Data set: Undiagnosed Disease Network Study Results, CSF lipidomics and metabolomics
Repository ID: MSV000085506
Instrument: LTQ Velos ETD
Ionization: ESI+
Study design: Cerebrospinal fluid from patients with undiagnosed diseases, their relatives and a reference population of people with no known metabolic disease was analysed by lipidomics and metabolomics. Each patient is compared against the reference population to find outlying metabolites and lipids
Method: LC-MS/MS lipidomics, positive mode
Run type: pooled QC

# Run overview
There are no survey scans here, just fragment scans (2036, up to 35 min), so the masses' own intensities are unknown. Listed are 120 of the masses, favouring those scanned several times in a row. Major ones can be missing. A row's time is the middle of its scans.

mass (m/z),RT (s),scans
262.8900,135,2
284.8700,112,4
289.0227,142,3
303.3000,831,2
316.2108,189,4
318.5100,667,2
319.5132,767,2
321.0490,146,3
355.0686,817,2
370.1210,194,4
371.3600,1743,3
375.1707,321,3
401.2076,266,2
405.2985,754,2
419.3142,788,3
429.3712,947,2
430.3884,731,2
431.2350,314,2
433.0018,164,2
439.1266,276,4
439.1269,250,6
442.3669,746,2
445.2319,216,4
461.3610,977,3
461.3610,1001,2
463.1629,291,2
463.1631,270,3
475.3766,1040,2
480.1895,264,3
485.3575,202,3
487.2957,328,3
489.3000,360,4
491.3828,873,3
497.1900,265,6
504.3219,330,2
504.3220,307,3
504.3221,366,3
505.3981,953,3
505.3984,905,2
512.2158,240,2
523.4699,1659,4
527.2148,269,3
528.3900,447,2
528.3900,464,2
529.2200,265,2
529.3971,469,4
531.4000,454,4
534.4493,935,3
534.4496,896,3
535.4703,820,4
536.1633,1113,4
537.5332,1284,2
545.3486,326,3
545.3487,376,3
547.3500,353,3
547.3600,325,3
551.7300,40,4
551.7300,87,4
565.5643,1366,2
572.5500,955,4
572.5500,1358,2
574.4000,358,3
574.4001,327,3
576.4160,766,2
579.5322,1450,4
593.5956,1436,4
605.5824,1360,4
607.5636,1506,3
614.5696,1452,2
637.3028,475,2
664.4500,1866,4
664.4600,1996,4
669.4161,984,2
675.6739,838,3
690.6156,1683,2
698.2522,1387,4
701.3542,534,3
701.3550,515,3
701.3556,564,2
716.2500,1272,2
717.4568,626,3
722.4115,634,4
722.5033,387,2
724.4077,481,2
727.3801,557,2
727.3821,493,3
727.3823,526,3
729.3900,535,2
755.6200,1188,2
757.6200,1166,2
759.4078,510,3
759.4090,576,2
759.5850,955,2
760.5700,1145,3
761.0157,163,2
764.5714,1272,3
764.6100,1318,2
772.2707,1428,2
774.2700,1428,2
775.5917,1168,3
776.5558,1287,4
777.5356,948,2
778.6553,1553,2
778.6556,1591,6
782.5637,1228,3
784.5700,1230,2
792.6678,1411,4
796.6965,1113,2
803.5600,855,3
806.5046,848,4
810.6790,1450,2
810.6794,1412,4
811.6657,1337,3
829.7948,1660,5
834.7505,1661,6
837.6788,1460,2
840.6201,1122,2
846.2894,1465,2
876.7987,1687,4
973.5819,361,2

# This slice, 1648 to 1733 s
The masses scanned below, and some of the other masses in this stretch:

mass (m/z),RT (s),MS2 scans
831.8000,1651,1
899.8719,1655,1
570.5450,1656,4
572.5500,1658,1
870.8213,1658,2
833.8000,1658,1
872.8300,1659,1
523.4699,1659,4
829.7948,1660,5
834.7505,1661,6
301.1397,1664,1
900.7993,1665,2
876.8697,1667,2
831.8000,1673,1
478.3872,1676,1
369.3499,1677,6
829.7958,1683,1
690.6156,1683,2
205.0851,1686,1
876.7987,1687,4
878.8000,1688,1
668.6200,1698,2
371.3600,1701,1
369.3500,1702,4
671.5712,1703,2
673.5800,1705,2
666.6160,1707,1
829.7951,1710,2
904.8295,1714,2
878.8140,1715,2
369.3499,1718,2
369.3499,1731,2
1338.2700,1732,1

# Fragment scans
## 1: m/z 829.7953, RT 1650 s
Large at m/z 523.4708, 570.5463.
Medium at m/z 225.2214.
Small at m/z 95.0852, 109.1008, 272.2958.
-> Fragments with one fitting formula: 109.1008 C8H13+, 95.0852 C7H11+.

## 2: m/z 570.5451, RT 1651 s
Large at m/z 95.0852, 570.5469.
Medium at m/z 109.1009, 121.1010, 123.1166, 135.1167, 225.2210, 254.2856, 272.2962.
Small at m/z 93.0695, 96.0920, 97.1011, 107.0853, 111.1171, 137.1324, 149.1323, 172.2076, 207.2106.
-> Fragments with one fitting formula: 149.1323 C11H17+, 137.1324 C10H17+, 135.1167 C10H15+, 123.1166 C9H15+, 121.1010 C9H13+, 111.1171 C8H15+, 109.1009 C8H13+, 107.0853 C8H11+, 97.1011 C7H13+, 95.0852 C7H11+, 93.0695 C7H9+.

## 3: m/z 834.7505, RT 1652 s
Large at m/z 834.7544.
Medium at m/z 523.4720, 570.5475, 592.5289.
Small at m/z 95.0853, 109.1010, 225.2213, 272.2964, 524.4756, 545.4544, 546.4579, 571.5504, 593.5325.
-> Tentative composition C52H100NO6+. This scan alone may not settle the call.

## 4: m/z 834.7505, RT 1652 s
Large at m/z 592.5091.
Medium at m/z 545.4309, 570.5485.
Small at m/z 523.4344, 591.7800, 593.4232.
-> Composition C52H100NO6+; not identified further. This scan alone may not settle the call.

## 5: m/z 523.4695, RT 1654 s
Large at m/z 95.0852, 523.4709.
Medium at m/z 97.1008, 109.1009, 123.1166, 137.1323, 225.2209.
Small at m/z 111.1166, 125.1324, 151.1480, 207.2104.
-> Composition C33H63O4+; not identified further. Confidence 0.96.
Peak assignments: 523.4709 = C33H63O4+ precursor; 225.2209 = C15H29O+; 207.2104 = C15H27+; 151.1480 = C11H19+; 137.1323 = C10H17+; 125.1324 = C9H17+; 123.1166 = C9H15+; 111.1166 = C8H15+; 109.1009 = C8H13+; 97.1008 = C7H13+; 95.0852 = C7H11+

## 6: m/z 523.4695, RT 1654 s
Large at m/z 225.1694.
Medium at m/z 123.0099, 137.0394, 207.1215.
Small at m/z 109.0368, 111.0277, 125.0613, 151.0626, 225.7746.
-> Composition C33H63O4+; not identified further. This scan alone may not settle the call.

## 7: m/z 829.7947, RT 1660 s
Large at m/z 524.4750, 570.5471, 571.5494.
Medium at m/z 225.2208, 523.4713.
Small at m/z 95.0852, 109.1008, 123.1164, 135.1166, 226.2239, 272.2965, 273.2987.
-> Fragments with one fitting formula: 109.1008 C8H13+, 95.0852 C7H11+.

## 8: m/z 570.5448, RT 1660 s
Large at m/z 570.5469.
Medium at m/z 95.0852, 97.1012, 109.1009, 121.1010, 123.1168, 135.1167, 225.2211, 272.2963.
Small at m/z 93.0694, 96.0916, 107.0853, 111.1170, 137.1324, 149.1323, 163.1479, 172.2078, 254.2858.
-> Fragments with one fitting formula: 163.1479 C12H19+, 149.1323 C11H17+, 137.1324 C10H17+, 135.1167 C10H15+, 123.1168 C9H15+, 121.1010 C9H13+, 111.1170 C8H15+, 109.1009 C8H13+, 107.0853 C8H11+, 97.1012 C7H13+, 95.0852 C7H11+, 93.0694 C7H9+.

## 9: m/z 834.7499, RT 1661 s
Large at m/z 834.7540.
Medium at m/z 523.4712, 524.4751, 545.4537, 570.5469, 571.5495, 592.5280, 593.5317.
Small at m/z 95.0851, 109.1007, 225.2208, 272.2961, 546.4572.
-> Tentative composition C52H100NO6+. This scan alone may not settle the call.

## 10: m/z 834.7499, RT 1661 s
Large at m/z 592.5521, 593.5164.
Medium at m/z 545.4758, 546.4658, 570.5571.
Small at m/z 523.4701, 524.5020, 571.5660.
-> Tentative composition C52H100NO6+. This scan alone may not settle the call.

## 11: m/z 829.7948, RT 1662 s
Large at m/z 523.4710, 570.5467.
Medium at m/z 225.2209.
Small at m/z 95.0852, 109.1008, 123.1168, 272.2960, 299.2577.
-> Fragments with one fitting formula: 109.1008 C8H13+, 95.0852 C7H11+.

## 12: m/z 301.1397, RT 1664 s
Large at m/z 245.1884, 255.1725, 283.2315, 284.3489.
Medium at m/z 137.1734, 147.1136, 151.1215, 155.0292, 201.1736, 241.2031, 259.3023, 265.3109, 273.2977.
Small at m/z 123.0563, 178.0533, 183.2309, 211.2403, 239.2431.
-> Tentative composition C16H22NaO4+. This scan alone may not settle the call.

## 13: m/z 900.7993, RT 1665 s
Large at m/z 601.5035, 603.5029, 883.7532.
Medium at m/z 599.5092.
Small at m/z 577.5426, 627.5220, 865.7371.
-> Composition C57H106NO6+; not identified further. Confidence 0.97. Likely class: Glycerolipids.
Peak assignments: 601.5035 = C38H67NO4+•

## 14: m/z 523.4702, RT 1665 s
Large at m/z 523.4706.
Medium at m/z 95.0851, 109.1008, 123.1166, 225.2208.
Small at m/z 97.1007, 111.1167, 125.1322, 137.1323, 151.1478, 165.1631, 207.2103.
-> Composition C33H63O4+; not identified further. Confidence 0.96.
Peak assignments: 523.4706 = C33H63O4+ precursor; 225.2208 = C15H29O+; 207.2103 = C15H27+; 151.1478 = C11H19+; 137.1323 = C10H17+; 125.1322 = C9H17+; 123.1166 = C9H15+; 111.1167 = C8H15+; 109.1008 = C8H13+; 97.1007 = C7H13+; 95.0851 = C7H11+

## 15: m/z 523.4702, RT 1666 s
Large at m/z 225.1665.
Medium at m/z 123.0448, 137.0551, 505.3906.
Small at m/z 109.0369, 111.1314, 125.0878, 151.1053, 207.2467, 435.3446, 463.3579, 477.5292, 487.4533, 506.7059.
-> Composition C33H63O4+; not identified further. This scan alone may not settle the call.

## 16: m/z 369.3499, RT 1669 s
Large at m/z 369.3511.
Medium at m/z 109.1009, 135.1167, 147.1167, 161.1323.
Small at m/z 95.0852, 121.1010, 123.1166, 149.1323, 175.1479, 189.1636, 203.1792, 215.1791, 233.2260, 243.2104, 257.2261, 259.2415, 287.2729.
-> Composition C27H45+; not identified further. Confidence 1.00. Likely class: Steroids and steroid derivatives.
Peak assignments: 369.3511 = C27H45+ precursor; 287.2729 = C21H35+ (C6H10 lost); 259.2415 = C19H31+ (C8H14 lost); 257.2261 = C19H29+ (C8H16 lost); 243.2104 = C18H27+ (C9H18 lost); 233.2260 = C17H29+ (C10H16 lost); 215.1791 = C16H23+ (C11H22 lost); 203.1792 = C15H23+ (C12H22 lost); 189.1636 = C14H21+ (C13H24 lost); 175.1479 = C13H19+ (C14H26 lost); 161.1323 = C12H17+; 149.1323 = C11H17+; 147.1167 = C11H15+; 135.1167 = C10H15+; 123.1166 = C9H15+; 121.1010 = C9H13+; 109.1009 = C8H13+; 95.0852 = C7H11+

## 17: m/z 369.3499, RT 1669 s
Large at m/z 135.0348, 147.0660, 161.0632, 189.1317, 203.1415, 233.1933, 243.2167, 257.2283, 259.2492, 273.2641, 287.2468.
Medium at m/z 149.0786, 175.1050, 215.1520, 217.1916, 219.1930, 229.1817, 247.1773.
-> Composition C27H45+; not identified further. This scan alone may not settle the call. Much of the strong signal is not assigned to this ion.

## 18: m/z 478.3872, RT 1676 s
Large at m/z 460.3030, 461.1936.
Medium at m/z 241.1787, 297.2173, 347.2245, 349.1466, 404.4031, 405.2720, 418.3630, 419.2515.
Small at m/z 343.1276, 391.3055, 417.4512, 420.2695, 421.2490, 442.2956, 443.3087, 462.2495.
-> Tentative composition C29H52NO4+. Much of the strong signal is not assigned to this ion.

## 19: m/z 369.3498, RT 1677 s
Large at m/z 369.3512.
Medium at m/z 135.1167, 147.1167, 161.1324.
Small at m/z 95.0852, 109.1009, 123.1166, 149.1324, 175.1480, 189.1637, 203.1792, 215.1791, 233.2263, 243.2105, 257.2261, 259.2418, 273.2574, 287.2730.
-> Composition C27H45+; not identified further. Confidence 1.00. Likely class: Steroids and steroid derivatives.
Peak assignments: 369.3512 = C27H45+ precursor; 287.2730 = C21H35+ (C6H10 lost); 273.2574 = C20H33+ (C7H12 lost); 259.2418 = C19H31+ (C8H14 lost); 257.2261 = C19H29+ (C8H16 lost); 243.2105 = C18H27+ (C9H18 lost); 233.2263 = C17H29+ (C10H16 lost); 215.1791 = C16H23+ (C11H22 lost); 203.1792 = C15H23+ (C12H22 lost); 189.1637 = C14H21+ (C13H24 lost); 175.1480 = C13H19+ (C14H26 lost); 161.1324 = C12H17+; 149.1324 = C11H17+; 147.1167 = C11H15+; 135.1167 = C10H15+; 123.1166 = C9H15+; 109.1009 = C8H13+; 95.0852 = C7H11+

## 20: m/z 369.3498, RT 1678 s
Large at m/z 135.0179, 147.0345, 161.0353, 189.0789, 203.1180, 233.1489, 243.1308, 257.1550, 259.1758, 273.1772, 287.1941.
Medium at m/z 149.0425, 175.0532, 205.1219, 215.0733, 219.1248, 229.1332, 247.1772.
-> Composition C27H45+; not identified further. This scan alone may not settle the call. Much of the strong signal is not assigned to this ion.

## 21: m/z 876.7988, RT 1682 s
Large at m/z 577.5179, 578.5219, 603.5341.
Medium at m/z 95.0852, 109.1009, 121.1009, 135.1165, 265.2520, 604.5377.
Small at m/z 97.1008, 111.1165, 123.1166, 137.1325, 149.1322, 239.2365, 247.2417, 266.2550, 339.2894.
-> Lipid: TG 52:2 (C55H102O6, [M+NH4]+).
Peak assignments: 603.5341 = C39H71O4+; 577.5179 = C37H69O4+; 339.2894 = C21H39O3+; 265.2520 = C18H33O+; 247.2417 = C18H31+; 239.2365 = C16H31O+; 149.1322 = C11H17+; 137.1325 = C10H17+; 135.1165 = C10H15+; 123.1166 = C9H15+; 121.1009 = C9H13+; 111.1165 = C8H15+; 109.1009 = C8H13+; 97.1008 = C7H13+; 95.0852 = C7H11+

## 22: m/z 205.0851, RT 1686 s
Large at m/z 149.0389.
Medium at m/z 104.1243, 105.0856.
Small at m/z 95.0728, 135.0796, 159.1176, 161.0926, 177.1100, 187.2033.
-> Ion C12H13O3+, likely [M+H]+ of C12H12O3; structure open.

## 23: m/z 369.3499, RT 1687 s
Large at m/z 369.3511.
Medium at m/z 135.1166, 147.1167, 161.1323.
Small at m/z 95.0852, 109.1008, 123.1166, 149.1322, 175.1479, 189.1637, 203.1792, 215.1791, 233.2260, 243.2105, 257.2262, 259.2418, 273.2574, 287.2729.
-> Composition C27H45+; not identified further. Confidence 1.00. Likely class: Steroids and steroid derivatives.
Peak assignments: 369.3511 = C27H45+ precursor; 287.2729 = C21H35+ (C6H10 lost); 273.2574 = C20H33+ (C7H12 lost); 259.2418 = C19H31+ (C8H14 lost); 257.2262 = C19H29+ (C8H16 lost); 243.2105 = C18H27+ (C9H18 lost); 233.2260 = C17H29+ (C10H16 lost); 215.1791 = C16H23+ (C11H22 lost); 203.1792 = C15H23+ (C12H22 lost); 189.1637 = C14H21+ (C13H24 lost); 175.1479 = C13H19+ (C14H26 lost); 161.1323 = C12H17+; 149.1322 = C11H17+; 147.1167 = C11H15+; 135.1166 = C10H15+; 123.1166 = C9H15+; 109.1008 = C8H13+; 95.0852 = C7H11+

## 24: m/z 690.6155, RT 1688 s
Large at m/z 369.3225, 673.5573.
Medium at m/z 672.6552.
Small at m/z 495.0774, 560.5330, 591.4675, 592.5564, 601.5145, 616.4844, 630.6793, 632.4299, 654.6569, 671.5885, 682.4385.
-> Tentative composition C47H80NO2+. This scan alone may not settle the call. Much of the strong signal is not assigned to this ion.

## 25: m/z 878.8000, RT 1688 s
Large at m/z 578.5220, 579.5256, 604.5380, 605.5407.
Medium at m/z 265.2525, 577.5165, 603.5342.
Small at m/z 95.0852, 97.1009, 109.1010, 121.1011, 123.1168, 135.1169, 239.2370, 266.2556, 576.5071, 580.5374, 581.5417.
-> Fragments with one fitting formula: 109.1010 C8H13+, 95.0852 C7H11+.

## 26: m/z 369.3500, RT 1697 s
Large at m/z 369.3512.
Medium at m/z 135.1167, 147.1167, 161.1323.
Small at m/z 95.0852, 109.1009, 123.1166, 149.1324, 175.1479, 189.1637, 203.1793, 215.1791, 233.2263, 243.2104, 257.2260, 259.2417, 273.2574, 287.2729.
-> Composition C27H45+; not identified further. Confidence 1.00. Likely class: Steroids and steroid derivatives.
Peak assignments: 369.3512 = C27H45+ precursor; 287.2729 = C21H35+ (C6H10 lost); 273.2574 = C20H33+ (C7H12 lost); 259.2417 = C19H31+ (C8H14 lost); 257.2260 = C19H29+ (C8H16 lost); 243.2104 = C18H27+ (C9H18 lost); 233.2263 = C17H29+ (C10H16 lost); 215.1791 = C16H23+ (C11H22 lost); 203.1793 = C15H23+ (C12H22 lost); 189.1637 = C14H21+ (C13H24 lost); 175.1479 = C13H19+ (C14H26 lost); 161.1323 = C12H17+; 149.1324 = C11H17+; 147.1167 = C11H15+; 135.1167 = C10H15+; 123.1166 = C9H15+; 109.1009 = C8H13+; 95.0852 = C7H11+

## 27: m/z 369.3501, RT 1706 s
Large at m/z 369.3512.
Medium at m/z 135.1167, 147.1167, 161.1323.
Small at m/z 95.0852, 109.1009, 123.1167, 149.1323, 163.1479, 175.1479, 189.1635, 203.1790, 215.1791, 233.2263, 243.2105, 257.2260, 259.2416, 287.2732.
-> Composition C27H45+; not identified further. Confidence 1.00. Likely class: Steroids and steroid derivatives.
Peak assignments: 369.3512 = C27H45+ precursor; 287.2732 = C21H35+ (C6H10 lost); 259.2416 = C19H31+ (C8H14 lost); 257.2260 = C19H29+ (C8H16 lost); 243.2105 = C18H27+ (C9H18 lost); 233.2263 = C17H29+ (C10H16 lost); 215.1791 = C16H23+ (C11H22 lost); 203.1790 = C15H23+ (C12H22 lost); 189.1635 = C14H21+ (C13H24 lost); 175.1479 = C13H19+ (C14H26 lost); 163.1479 = C12H19+; 161.1323 = C12H17+; 149.1323 = C11H17+; 147.1167 = C11H15+; 135.1167 = C10H15+; 123.1167 = C9H15+; 109.1009 = C8H13+; 95.0852 = C7H11+

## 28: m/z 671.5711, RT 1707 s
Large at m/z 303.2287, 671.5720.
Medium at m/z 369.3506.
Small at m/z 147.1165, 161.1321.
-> Level 3: C45H76O2 | [M+Na]+ | CE 18:2 or isomer.
Peak assignments: 671.5720 = C45H76NaO2+ precursor; 369.3506 = C27H45+; 303.2287 = C18H32NaO2+; 161.1321 = C12H17+

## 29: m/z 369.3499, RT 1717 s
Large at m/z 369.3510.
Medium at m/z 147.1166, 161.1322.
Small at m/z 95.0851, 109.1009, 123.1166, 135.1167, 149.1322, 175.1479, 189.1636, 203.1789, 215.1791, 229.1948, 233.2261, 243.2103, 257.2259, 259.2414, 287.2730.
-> Composition C27H45+; not identified further. Confidence 1.00. Likely class: Steroids and steroid derivatives.
Peak assignments: 369.3510 = C27H45+ precursor; 287.2730 = C21H35+ (C6H10 lost); 259.2414 = C19H31+ (C8H14 lost); 257.2259 = C19H29+ (C8H16 lost); 243.2103 = C18H27+ (C9H18 lost); 233.2261 = C17H29+ (C10H16 lost); 229.1948 = C17H25+ (C10H20 lost); 215.1791 = C16H23+ (C11H22 lost); 203.1789 = C15H23+ (C12H22 lost); 189.1636 = C14H21+ (C13H24 lost); 175.1479 = C13H19+ (C14H26 lost); 161.1322 = C12H17+; 149.1322 = C11H17+; 147.1166 = C11H15+; 135.1167 = C10H15+; 123.1166 = C9H15+; 109.1009 = C8H13+; 95.0851 = C7H11+

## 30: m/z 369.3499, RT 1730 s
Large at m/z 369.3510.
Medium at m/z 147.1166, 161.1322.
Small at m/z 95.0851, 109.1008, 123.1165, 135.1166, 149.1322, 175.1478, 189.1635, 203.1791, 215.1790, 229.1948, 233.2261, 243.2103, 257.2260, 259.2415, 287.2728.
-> Composition C27H45+; not identified further. Confidence 1.00. Likely class: Steroids and steroid derivatives.
Peak assignments: 369.3510 = C27H45+ precursor; 287.2728 = C21H35+ (C6H10 lost); 259.2415 = C19H31+ (C8H14 lost); 257.2260 = C19H29+ (C8H16 lost); 243.2103 = C18H27+ (C9H18 lost); 233.2261 = C17H29+ (C10H16 lost); 229.1948 = C17H25+ (C10H20 lost); 215.1790 = C16H23+ (C11H22 lost); 203.1791 = C15H23+ (C12H22 lost); 189.1635 = C14H21+ (C13H24 lost); 175.1478 = C13H19+ (C14H26 lost); 161.1322 = C12H17+; 149.1322 = C11H17+; 147.1166 = C11H15+; 135.1166 = C10H15+; 123.1165 = C9H15+; 109.1008 = C8H13+; 95.0851 = C7H11+

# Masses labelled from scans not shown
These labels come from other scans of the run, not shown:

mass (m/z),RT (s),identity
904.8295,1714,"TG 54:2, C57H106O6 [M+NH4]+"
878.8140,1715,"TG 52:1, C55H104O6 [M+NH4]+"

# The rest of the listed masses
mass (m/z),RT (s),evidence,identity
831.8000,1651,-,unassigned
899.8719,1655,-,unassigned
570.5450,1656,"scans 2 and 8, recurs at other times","unassigned (perhaps background, or a peak's tail)"
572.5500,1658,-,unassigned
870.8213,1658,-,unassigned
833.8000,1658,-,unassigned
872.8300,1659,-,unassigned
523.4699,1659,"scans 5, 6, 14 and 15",C33H63O4+
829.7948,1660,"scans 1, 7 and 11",unassigned
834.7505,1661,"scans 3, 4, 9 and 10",tentatively C52H100NO6+
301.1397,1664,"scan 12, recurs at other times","tentatively C16H22NaO4+ (perhaps background, or a peak's tail)"
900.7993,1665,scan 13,C57H106NO6+
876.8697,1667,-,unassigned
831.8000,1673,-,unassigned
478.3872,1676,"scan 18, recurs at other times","tentatively C29H52NO4+ (the spectrum may be mixed) (perhaps background, or a peak's tail)"
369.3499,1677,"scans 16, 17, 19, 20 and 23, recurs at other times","C27H45+ (perhaps background, or a peak's tail)"
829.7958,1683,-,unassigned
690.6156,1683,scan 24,tentatively C47H80NO2+ (the spectrum may be mixed)
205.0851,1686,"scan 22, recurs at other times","probably C12H12O3 [M+H]+ (perhaps background, or a peak's tail)"
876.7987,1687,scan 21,"TG 52:2, C55H102O6 [M+NH4]+"
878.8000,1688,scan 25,unassigned
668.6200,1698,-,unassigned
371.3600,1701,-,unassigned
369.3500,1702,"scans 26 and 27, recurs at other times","C27H45+ (perhaps background, or a peak's tail)"
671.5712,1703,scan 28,"tentatively CE 18:2 or an isomer, C45H76O2 [M+Na]+"
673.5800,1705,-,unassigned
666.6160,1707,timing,probably [M+NH4]+ of the molecule that gives 671.5712 (tentatively CE 18:2 or an isomer)
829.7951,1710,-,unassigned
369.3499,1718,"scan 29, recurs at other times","C27H45+ (perhaps background, or a peak's tail)"
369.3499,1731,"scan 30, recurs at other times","C27H45+ (perhaps background, or a peak's tail)"
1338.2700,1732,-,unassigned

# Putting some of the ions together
- At 1703 s, 2 masses probably come from one molecule, tentatively CE 18:2 or an isomer (C45H76O2): 671.5712 [M+Na]+ and 666.6160 [M+NH4]+.